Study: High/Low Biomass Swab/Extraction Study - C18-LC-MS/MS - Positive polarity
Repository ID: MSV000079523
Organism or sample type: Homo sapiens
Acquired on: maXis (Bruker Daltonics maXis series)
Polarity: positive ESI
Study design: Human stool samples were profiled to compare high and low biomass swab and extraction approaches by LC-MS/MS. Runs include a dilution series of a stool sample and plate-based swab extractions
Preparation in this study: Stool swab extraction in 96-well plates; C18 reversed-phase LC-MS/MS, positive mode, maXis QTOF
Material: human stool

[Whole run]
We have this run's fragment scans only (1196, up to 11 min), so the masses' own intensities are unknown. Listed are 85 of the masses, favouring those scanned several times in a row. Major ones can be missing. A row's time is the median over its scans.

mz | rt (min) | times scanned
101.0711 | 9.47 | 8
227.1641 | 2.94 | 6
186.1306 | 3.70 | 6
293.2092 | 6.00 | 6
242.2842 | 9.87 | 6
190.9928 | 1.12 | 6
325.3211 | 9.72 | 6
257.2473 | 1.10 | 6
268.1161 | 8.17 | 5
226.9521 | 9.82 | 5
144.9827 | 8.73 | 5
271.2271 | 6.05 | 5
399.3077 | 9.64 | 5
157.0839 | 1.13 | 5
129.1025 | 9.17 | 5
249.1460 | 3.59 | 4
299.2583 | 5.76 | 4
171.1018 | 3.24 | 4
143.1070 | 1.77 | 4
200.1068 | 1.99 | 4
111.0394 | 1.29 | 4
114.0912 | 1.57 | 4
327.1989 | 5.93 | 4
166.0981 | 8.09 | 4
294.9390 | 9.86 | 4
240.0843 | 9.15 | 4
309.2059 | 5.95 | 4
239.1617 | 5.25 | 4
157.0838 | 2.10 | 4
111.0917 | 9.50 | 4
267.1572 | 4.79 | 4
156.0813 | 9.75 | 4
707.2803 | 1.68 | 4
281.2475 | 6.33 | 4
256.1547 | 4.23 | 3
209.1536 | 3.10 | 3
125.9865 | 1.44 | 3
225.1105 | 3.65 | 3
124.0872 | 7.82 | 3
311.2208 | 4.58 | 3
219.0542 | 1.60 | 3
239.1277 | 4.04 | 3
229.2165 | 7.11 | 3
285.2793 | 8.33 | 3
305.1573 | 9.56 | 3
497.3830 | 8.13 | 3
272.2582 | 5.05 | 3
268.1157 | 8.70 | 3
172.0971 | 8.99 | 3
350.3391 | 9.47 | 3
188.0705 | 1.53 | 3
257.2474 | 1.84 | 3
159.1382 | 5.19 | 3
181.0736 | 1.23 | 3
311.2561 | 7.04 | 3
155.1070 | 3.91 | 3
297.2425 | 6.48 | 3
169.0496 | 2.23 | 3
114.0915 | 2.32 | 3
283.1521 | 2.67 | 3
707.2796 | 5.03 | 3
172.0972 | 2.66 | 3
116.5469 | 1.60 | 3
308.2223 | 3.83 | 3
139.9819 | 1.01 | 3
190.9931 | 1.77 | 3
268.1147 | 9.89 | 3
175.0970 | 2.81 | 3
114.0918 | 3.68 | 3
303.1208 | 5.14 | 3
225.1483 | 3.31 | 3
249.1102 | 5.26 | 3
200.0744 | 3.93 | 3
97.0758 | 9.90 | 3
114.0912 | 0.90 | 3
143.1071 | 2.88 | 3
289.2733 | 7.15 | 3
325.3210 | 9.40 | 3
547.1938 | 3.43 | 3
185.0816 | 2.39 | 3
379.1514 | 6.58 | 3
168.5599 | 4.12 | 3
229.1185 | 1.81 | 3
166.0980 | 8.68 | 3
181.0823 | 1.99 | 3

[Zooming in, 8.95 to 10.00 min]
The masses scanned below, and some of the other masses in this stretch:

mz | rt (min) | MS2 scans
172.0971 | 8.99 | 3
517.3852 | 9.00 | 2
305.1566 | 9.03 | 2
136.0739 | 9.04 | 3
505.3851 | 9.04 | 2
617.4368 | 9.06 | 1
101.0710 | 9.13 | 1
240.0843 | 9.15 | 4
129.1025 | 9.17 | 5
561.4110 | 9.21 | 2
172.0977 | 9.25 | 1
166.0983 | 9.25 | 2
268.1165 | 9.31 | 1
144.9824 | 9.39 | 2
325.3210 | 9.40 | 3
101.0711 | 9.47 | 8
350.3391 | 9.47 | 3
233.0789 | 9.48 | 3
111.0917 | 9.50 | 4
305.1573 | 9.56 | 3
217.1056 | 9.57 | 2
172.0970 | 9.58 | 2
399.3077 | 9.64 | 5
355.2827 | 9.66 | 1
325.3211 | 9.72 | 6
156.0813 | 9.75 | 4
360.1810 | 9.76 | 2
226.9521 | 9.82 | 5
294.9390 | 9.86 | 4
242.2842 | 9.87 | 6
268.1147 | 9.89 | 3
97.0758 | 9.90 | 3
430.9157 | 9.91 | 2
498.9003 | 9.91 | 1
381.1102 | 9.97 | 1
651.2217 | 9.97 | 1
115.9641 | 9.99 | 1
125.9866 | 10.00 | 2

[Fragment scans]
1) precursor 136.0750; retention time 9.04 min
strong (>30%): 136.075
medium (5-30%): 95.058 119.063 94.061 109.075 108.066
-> Best ion formula, uncertain: C8H10NO+. A better scan would help confirm this.

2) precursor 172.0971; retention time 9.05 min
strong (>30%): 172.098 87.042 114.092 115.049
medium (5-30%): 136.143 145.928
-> Ion C8H14NO3+, likely [M+H]+ of C8H13NO3; structure open.

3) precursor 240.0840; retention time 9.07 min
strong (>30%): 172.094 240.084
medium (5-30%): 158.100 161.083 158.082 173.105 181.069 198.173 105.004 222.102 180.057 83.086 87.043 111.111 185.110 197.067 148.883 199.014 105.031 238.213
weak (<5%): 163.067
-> Best ion formula, uncertain: C9H15NNaO5+. Another ion of the same compound would help confirm this.
Peak formulas, by exact mass: 83.086 C6H11+; 87.043 C4H7O2+; 105.031 C5H6NaO+; 158.082 C7H12NO3+ (loss of C2H3NaO2); 240.084 precursor

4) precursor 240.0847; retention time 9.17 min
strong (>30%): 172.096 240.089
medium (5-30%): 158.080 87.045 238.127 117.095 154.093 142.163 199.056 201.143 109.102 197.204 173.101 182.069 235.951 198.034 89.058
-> Fragments with one fitting formula: 89.058 C4H9O2+, 87.045 C4H7O2+. No confident formula. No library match.

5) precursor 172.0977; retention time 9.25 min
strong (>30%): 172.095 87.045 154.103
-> Best ion formula, uncertain: C8H14NO3+. A better scan would help confirm this.
Peak formulas, by exact mass: 87.045 C4H7O2+ (loss of C4H7NO); 172.095 precursor

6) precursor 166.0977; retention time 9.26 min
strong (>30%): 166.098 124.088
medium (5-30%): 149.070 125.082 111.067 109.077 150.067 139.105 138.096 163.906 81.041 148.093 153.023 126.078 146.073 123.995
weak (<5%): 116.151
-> Best ion formula, uncertain: C8H12N3O+.
Peak formulas, by exact mass: 109.077 C6H9N2+ (loss of C2H3NO); 124.088 C6H10N3+ (loss of C2H2O); 149.070 C8H9N2O+ (loss of NH3); 150.067 C7H8N3O+ (loss of CH4); 166.098 precursor

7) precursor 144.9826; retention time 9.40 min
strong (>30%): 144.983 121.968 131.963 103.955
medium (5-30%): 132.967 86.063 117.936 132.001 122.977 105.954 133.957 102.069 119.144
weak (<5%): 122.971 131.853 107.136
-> Probably not a sample metabolite as such: iron adduct ion, FeC3H7NO2+.

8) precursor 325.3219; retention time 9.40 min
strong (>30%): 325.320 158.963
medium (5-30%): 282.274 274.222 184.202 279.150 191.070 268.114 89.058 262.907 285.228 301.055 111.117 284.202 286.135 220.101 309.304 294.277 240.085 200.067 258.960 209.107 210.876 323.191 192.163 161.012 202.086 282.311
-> Neutral losses: CH5N to 294.277. Fragments with one fitting formula: 111.117 C8H15+, 89.058 C4H9O2+. No confident formula. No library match.

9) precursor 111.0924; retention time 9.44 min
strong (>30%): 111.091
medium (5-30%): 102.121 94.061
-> Best ion formula, uncertain: C6H11N2+. A better scan would help confirm this.

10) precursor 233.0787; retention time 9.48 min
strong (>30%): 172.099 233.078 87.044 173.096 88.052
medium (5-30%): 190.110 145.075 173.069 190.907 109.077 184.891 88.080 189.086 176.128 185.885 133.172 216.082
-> Fragments with one fitting formula: 87.044 C4H7O2+. No confident formula. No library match.

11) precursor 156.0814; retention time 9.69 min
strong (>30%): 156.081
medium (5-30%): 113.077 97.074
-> Best ion formula, uncertain: C11H10N+. A better scan would help confirm this.

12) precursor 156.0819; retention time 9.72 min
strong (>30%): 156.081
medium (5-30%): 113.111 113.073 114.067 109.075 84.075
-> Best ion formula, uncertain: C11H10N+. A better scan would help confirm this.

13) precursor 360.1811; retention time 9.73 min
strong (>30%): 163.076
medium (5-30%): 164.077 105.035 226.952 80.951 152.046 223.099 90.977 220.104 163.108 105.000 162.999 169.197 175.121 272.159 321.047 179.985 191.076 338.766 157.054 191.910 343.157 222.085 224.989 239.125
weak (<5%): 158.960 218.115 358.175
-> Best ion formula, uncertain: C20H26NO5+.
Peak formulas, by exact mass: 163.076 C10H11O2+; 343.157 C20H23O5+ (loss of NH3)

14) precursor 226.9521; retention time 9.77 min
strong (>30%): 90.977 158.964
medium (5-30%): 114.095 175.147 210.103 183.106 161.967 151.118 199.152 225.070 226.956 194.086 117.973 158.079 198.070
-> Reads as salt cluster ion. A better scan would help confirm this.

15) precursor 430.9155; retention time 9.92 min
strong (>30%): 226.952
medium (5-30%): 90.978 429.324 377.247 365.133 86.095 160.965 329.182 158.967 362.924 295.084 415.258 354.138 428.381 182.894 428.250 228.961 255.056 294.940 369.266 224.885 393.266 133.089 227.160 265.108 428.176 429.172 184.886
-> Reads as salt cluster ion. A better scan would help confirm this.

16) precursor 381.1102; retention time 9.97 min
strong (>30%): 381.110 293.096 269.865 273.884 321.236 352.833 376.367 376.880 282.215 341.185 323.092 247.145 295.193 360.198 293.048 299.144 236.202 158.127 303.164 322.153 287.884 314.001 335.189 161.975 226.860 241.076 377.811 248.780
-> Best ion formula, uncertain: C20H22KO5+. Another ion of the same compound would help confirm this. Some main peaks are unassigned, so the spectrum may be mixed.

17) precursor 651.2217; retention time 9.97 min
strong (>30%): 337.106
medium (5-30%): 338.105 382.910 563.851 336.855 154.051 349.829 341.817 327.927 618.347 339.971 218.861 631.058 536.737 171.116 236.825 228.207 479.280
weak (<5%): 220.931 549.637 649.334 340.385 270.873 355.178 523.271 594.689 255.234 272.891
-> Best ion formula, uncertain: C36H36NaO10+.
Peak formulas, by exact mass: 171.116 C13H15+; 355.178 C18H27O7+

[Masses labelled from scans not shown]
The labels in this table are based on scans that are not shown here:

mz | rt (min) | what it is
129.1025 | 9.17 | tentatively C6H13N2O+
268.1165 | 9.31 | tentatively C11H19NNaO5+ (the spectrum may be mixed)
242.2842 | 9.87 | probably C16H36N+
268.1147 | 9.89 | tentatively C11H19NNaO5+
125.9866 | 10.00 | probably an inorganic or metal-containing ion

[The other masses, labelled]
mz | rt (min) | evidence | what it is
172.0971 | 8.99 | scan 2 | probably C8H13NO3 [M+H]+
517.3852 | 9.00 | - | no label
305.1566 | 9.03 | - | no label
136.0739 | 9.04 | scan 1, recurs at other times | tentatively C8H10NO+ (perhaps background, or a peak's tail)
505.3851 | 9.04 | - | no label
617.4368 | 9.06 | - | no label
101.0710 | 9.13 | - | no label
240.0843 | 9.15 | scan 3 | tentatively C9H15NNaO5+
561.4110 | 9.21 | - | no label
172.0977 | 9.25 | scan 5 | tentatively C8H14NO3+
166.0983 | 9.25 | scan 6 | tentatively C8H12N3O+
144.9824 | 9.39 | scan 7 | probably an iron adduct ion
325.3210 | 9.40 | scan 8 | no label
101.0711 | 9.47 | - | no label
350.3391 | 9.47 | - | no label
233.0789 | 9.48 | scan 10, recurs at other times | no label (perhaps background, or a peak's tail)
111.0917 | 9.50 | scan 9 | tentatively C6H11N2+
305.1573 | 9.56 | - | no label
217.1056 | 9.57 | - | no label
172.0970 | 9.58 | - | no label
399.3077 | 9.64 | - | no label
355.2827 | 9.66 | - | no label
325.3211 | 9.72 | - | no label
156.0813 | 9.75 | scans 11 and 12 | tentatively C11H10N+
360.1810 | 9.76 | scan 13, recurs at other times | tentatively C20H26NO5+ (perhaps background, or a peak's tail)
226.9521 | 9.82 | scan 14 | probably a salt cluster ion
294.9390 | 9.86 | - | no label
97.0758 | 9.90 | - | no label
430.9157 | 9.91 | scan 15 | probably a salt cluster ion
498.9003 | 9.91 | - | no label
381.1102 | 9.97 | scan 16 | tentatively C20H22KO5+ (the spectrum may be mixed)
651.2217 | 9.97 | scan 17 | tentatively C36H36NaO10+
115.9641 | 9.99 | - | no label